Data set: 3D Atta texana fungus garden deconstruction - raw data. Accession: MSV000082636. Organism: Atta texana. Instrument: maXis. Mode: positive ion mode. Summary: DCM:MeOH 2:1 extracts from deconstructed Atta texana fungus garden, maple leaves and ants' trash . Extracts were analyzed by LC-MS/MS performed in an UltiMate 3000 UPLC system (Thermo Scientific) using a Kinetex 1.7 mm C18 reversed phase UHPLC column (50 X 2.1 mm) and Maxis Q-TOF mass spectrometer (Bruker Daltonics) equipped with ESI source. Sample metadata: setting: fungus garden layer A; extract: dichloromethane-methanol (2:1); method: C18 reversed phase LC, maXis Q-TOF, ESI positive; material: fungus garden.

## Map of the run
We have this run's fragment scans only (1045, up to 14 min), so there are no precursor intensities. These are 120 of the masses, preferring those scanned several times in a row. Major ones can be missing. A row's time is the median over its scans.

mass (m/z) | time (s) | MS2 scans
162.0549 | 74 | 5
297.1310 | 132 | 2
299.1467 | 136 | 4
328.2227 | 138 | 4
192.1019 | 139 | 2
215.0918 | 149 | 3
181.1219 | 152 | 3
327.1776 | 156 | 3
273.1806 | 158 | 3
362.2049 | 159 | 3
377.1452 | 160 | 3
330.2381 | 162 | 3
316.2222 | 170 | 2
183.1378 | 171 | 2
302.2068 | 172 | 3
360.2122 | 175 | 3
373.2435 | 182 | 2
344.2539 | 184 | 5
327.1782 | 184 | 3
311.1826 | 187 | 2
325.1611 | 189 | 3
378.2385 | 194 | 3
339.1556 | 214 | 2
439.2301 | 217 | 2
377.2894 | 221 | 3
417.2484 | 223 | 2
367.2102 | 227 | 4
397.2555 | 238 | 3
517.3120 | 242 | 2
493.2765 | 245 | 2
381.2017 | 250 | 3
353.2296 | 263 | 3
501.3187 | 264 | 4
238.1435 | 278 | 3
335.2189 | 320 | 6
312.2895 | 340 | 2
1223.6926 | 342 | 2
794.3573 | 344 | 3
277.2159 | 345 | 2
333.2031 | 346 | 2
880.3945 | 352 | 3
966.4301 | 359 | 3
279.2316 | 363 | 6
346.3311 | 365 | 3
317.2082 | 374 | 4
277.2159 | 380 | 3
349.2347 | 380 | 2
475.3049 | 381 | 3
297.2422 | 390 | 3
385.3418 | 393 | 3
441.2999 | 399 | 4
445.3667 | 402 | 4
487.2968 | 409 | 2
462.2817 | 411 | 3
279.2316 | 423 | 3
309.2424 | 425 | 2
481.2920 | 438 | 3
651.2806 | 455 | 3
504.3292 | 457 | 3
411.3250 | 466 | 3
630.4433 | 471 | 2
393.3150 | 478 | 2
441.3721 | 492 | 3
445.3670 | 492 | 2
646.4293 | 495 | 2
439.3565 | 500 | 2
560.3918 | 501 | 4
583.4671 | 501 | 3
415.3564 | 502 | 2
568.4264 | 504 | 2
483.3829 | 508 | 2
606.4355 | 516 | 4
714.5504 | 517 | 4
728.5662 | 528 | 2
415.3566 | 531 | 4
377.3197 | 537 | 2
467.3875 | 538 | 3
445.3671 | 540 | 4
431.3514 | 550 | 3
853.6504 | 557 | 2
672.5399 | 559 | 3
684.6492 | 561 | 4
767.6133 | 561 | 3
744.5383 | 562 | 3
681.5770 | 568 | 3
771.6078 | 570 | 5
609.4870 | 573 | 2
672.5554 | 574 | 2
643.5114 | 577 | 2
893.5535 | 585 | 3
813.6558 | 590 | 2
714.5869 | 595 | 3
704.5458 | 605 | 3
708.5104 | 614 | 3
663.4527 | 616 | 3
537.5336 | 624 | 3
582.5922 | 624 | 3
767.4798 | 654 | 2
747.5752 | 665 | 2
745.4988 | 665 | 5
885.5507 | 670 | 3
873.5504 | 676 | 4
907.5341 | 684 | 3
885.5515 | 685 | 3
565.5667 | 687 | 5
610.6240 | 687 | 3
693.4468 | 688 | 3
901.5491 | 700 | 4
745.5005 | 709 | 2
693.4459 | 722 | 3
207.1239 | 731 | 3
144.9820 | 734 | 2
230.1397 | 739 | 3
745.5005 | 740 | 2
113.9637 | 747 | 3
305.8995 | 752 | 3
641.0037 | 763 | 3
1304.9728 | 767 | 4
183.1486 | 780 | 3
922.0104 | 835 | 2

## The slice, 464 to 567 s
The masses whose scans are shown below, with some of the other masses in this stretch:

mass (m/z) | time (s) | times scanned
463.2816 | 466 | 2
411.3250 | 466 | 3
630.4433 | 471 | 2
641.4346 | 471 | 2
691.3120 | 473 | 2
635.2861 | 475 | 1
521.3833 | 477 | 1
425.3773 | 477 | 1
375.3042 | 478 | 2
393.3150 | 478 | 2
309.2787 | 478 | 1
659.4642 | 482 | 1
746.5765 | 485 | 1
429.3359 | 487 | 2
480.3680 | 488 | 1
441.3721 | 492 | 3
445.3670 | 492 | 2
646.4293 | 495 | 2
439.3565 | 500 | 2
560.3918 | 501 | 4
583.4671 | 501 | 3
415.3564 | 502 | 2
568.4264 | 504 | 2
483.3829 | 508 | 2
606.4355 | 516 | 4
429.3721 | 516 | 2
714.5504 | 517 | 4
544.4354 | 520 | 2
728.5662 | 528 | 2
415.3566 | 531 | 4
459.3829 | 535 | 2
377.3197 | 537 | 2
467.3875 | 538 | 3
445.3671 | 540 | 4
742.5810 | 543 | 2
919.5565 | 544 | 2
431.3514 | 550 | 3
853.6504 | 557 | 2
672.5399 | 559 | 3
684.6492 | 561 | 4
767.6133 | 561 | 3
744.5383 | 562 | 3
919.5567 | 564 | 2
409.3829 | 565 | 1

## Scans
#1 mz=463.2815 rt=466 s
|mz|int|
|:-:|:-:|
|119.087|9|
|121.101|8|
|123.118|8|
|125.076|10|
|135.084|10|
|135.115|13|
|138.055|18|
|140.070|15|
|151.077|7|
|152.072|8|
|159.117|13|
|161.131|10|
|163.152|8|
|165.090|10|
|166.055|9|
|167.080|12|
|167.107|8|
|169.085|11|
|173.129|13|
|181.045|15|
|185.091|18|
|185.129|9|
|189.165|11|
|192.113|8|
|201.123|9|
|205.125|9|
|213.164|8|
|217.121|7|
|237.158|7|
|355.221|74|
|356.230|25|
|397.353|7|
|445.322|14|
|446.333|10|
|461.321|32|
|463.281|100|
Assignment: Best ion formula, uncertain: C28H40NaO4+. A better scan would help confirm this.

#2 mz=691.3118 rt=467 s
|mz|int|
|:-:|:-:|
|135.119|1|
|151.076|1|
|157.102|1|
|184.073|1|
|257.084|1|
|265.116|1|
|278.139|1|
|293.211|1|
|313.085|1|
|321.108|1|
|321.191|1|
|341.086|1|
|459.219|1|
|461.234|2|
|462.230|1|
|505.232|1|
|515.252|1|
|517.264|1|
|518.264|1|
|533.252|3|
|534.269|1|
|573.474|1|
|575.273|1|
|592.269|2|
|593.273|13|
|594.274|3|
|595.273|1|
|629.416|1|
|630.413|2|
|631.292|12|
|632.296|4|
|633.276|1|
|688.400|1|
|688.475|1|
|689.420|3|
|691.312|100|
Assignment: Losses from the precursor: C2H4O2 to 631.292. Small ions: 151.076 C9H11O2+.

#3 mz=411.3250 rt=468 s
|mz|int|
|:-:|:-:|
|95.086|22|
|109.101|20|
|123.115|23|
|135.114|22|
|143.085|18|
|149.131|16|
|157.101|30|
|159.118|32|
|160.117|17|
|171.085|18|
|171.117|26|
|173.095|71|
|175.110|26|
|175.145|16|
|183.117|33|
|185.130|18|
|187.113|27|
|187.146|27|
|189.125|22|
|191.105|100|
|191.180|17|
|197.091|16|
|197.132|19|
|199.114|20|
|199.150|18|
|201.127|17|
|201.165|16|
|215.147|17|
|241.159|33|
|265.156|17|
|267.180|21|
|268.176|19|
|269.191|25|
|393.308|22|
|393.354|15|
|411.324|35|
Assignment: Best ion formula, uncertain: C28H43O2+.

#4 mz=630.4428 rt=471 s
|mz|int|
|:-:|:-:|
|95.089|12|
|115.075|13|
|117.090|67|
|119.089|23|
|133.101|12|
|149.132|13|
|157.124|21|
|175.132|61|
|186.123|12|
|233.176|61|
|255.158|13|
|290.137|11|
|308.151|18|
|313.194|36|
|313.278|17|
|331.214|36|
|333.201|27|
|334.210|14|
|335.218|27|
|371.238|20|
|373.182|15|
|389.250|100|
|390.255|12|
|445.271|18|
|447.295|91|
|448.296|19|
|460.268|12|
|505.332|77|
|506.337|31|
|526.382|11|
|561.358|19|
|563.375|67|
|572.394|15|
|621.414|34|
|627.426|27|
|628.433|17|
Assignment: Small ions: 149.132 C11H17+, 133.101 C10H13+.

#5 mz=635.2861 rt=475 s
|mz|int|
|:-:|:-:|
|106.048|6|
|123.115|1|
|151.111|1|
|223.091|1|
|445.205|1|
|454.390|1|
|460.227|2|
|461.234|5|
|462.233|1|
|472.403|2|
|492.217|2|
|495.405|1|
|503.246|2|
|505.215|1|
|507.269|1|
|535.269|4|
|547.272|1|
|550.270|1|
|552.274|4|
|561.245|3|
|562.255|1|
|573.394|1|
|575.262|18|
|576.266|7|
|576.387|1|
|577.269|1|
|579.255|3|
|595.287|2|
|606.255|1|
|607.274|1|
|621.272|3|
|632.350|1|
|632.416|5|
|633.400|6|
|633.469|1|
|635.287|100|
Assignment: Best ion formula, uncertain: C37H39N4O6+. A better scan would help confirm this.
Peak formulas, by exact mass: 635.287 precursor; 621.272 C36H37N4O6+ loss of CH2; 575.262 C35H35N4O4+ loss of C2H4O2; 552.274 C35H38NO5+ loss of C2HN3O; 550.270 C34H36N3O4+ loss of C3H3NO2; 547.272 C34H35N4O3+ loss of C3H4O3; 535.269 C33H35N4O3+; 492.217 C32H30NO4+; 460.227 C32H30NO2+; 151.111 C10H15O+

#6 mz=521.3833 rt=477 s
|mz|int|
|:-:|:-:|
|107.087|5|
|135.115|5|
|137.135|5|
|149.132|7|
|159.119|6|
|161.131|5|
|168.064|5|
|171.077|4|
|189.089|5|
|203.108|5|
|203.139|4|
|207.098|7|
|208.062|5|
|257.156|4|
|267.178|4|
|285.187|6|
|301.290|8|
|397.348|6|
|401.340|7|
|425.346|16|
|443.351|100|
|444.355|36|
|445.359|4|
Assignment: C31H53O6+; most likely C31H52O6 as [M+H]+. No structure assigned.
Chance of each structure for C31H52O6 [M+H]+: CC(=O)OC1CC(C)C(O)(CCC2=CC(=O)OC2)C2(CCCC(C)CCC(C)C)C(O)CCC(C)(C)C12 17%; not listed 83%
Peak formulas, by exact mass: 443.351 C29H47O3+ loss of C2H6O3; 401.340 C27H45O2+; 397.348 C28H45O+; 301.290 C22H37+; 149.132 C11H17+

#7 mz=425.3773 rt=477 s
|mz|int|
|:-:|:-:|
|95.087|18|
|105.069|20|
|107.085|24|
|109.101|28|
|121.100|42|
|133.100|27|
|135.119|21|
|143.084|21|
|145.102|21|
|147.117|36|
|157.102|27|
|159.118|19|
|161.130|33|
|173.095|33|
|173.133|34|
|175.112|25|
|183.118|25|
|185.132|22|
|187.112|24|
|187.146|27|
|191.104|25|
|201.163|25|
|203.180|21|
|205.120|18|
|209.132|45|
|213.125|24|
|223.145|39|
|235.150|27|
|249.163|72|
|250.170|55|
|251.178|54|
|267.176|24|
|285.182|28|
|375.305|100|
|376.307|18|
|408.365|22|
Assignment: Composition C30H49O+; not identified further. A better scan would help confirm this.

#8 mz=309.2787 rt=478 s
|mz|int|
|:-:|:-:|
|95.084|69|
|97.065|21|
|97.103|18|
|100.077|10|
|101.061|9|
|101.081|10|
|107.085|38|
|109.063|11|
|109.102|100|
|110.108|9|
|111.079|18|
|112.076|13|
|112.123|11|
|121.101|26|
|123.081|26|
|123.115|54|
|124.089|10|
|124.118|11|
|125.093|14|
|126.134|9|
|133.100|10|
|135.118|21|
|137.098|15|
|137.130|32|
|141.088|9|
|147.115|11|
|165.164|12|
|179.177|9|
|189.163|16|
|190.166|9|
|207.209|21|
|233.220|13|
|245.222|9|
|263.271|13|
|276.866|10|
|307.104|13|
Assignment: Composition C20H37O2+; not identified further.

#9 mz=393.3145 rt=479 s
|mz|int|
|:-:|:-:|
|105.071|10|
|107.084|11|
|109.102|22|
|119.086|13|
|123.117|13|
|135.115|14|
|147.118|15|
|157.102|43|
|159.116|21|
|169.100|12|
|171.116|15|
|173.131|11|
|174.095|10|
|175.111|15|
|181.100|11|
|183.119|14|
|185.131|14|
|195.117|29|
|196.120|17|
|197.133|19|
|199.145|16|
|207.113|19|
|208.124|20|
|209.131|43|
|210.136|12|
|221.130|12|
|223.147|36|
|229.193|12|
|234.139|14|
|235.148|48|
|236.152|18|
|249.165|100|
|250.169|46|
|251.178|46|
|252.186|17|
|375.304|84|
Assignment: Best ion formula, uncertain: C28H41O+.
Peak formulas, by exact mass: 375.304 C28H39+ loss of H2O; 252.186 C19H24+•; 251.178 C19H23+; 249.165 C19H21+; 235.148 C18H19+; 234.139 C18H18+•; 223.147 C17H19+; 208.124 C16H16+•; 197.133 C15H17+; 195.117 C15H15+; 181.100 C14H13+; 171.116 C13H15+; 169.100 C13H13+; 123.117 C9H15+; 119.086 C9H11+; 109.102 C8H13+; 105.071 C8H9+

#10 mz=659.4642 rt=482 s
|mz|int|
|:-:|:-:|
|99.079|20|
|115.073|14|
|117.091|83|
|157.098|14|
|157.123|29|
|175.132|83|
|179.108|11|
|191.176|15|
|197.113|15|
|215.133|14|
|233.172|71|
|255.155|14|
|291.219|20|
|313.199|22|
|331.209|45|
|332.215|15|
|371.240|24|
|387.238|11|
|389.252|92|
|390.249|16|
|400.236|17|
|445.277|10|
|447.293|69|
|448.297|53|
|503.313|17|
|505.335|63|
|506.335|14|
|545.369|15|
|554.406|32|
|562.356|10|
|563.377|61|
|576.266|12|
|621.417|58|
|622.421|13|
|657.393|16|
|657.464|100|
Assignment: Small ions: 157.123 C9H17O2+, 117.091 C6H13O2+.

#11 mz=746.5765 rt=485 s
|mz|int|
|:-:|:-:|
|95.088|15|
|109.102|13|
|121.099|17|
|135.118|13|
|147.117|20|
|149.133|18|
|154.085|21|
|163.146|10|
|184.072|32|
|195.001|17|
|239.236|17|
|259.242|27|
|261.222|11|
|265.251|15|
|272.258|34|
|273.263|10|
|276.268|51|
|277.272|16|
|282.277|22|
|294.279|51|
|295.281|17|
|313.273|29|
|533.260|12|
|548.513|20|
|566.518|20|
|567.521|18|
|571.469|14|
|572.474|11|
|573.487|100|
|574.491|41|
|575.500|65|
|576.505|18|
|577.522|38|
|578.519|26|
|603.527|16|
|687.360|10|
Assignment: Small ions: 147.117 C11H15+, 109.102 C8H13+.

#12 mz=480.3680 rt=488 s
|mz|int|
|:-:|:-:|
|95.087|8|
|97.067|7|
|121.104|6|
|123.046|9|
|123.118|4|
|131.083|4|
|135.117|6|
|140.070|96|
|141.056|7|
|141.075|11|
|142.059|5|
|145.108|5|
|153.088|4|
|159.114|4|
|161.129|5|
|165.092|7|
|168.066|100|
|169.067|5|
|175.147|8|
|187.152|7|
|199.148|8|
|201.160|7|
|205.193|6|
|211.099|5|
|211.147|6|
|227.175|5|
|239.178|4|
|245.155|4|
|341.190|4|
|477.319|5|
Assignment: Best ion formula, uncertain: C28H50NO5+.
Peak formulas, by exact mass: 239.178 C18H23+; 211.147 C16H19+; 199.148 C15H19+; 175.147 C13H19+; 168.066 C8H10NO3+; 140.070 C7H10NO2+; 135.117 C10H15+

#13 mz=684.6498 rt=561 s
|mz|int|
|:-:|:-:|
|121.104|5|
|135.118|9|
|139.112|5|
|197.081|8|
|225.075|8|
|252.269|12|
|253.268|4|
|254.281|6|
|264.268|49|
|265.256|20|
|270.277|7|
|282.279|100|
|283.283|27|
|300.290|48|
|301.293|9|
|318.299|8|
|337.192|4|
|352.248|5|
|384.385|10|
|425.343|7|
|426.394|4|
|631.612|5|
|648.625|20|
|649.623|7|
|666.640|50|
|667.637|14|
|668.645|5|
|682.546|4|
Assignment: A weak lead: Cer 42:0;O4, C42H85NO5, [M+H]+.
Peak formulas, by exact mass: 666.640 C42H84NO4+ loss of H2O; 648.625 C42H82NO3+ loss of 2 H2O; 426.394 C26H52NO3+; 384.385 C24H50NO2+; 318.299 C18H40NO3+; 300.290 C18H38NO2+; 282.279 C18H36NO+; 264.268 C18H34N+; 252.269 C17H34N+; 139.112 C9H15O+

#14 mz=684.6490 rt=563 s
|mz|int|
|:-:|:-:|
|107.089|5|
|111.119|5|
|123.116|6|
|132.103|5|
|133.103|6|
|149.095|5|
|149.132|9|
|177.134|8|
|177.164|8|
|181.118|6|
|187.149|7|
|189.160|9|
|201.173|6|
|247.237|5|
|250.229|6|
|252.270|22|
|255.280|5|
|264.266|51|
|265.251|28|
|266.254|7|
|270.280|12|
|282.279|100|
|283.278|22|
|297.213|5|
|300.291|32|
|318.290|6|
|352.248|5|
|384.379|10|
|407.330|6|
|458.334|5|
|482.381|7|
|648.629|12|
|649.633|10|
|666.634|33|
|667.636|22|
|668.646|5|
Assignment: A weak lead: Cer 42:0;O4, C42H85NO5, [M+H]+. A better scan would help confirm this.
Peak formulas, by exact mass: 648.629 C42H82NO3+ loss of 2 H2O; 300.291 C18H38NO2+; 282.279 C18H36NO+; 270.280 C17H36NO+; 265.251 C18H33O+; 177.164 C13H21+; 149.132 C11H17+; 149.095 C10H13O+; 132.103 C6H14NO2+; 123.116 C9H15+

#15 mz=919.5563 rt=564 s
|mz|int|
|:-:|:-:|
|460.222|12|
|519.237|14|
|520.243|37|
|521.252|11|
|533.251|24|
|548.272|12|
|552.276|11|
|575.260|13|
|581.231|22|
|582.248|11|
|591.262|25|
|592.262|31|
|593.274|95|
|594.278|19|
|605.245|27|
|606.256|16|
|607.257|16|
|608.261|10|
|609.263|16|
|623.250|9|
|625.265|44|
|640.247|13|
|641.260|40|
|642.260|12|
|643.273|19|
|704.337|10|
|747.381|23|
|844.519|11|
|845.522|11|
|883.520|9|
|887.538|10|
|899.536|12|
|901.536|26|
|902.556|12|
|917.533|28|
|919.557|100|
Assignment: C55H75N4O8+; most likely C55H74N4O8 as [M+H]+. No structure assigned.
Peak formulas, by exact mass: 919.557 precursor; 902.556 C55H74N4O7+•; 845.522 C52H69N4O6+ loss of C3H6O2; 704.337 C44H48O8+•; 643.273 C35H39N4O8+; 641.260 C35H37N4O8+; 625.265 C35H37N4O7+; 623.250 C35H35N4O7+; 608.261 C37H38NO7+; 607.257 C35H35N4O6+; 593.274 C35H37N4O5+; 592.262 C32H38N3O8+; 591.262 C35H35N4O5+; 582.248 C35H36NO7+; 575.260 C32H37N3O7+•; 552.276 C35H38NO5+; 533.251 C32H37O7+; 520.243 C29H34N3O6+; 460.222 C27H30N3O4+

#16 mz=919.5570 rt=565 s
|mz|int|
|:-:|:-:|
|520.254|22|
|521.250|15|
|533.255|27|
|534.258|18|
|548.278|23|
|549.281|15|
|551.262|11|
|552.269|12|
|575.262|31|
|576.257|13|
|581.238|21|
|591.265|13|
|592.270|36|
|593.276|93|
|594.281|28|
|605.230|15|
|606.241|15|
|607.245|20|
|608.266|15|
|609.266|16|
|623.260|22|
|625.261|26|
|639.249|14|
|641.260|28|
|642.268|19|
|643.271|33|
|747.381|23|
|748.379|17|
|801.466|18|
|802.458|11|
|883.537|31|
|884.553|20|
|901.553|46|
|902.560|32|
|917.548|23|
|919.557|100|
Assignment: C55H75N4O8+; most likely C55H74N4O8 as [M+H]+. No structure assigned.
Peak formulas, by exact mass: 919.557 precursor; 883.537 C55H71N4O6+ loss of 2 H2O; 802.458 C53H60N3O4+; 801.466 C54H61N2O4+; 748.379 C44H52N4O7+•; 642.268 C35H38N4O8+•; 641.260 C35H37N4O8+; 623.260 C36H37N3O7+•; 608.266 C37H38NO7+; 607.245 C36H35N2O7+; 605.230 C36H33N2O7+; 593.276 C35H37N4O5+; 592.270 C37H38NO6+; 581.238 C33H33N4O6+; 576.257 C33H38NO8+; 575.262 C34H39O8+; 552.269 C30H38N3O7+; 549.281 C31H39N3O6+•; 548.278 C36H38NO4+; 534.258 C30H36N3O6+; 521.250 C29H35N3O6+•

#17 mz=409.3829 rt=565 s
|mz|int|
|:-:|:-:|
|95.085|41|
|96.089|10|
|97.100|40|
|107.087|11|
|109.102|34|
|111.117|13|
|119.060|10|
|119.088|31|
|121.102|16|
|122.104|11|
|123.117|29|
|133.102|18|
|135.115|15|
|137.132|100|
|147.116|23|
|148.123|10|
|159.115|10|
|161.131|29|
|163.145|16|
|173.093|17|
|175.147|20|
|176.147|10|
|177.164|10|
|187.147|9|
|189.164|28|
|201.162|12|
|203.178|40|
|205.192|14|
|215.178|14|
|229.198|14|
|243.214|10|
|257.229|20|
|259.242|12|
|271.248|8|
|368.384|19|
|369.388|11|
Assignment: Composition C30H49+; not identified further. A better scan would help confirm this.

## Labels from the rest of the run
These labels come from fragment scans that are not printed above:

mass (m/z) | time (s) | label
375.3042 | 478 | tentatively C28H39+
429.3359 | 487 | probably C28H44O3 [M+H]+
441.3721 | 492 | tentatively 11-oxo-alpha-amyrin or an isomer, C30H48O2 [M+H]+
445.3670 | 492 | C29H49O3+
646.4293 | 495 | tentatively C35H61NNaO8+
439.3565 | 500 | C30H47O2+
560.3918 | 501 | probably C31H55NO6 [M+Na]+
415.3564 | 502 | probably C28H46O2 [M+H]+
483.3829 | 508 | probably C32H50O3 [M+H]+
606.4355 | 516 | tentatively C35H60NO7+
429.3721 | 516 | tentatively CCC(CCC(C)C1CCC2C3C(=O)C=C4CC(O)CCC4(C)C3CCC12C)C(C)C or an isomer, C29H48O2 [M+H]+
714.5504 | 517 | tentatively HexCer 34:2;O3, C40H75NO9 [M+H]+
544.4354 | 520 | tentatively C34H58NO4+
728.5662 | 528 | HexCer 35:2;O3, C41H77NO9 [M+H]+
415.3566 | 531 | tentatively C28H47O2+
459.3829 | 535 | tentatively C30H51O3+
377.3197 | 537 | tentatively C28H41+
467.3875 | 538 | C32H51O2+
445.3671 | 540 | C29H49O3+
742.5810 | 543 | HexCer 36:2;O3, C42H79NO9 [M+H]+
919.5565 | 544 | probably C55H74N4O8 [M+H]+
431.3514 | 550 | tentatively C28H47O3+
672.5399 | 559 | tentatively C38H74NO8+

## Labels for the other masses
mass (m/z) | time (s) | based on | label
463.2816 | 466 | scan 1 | tentatively C28H40NaO4+
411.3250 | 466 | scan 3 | tentatively C28H43O2+
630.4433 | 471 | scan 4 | unknown
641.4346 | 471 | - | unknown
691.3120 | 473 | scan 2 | unknown
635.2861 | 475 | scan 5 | tentatively C37H39N4O6+
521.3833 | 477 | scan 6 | probably C31H52O6 [M+H]+
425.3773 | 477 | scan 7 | probably C30H49O+
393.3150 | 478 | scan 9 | tentatively C28H41O+
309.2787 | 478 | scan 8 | probably C20H37O2+
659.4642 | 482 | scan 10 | unknown
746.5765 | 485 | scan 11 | unknown
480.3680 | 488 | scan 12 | tentatively C28H50NO5+
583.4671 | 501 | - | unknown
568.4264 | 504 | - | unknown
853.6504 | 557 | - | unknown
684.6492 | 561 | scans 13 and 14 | tentatively Cer 42:0;O4, C42H85NO5 [M+H]+
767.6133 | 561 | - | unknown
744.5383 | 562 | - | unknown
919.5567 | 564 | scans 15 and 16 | probably C55H74N4O8 [M+H]+
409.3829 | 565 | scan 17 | probably C30H49+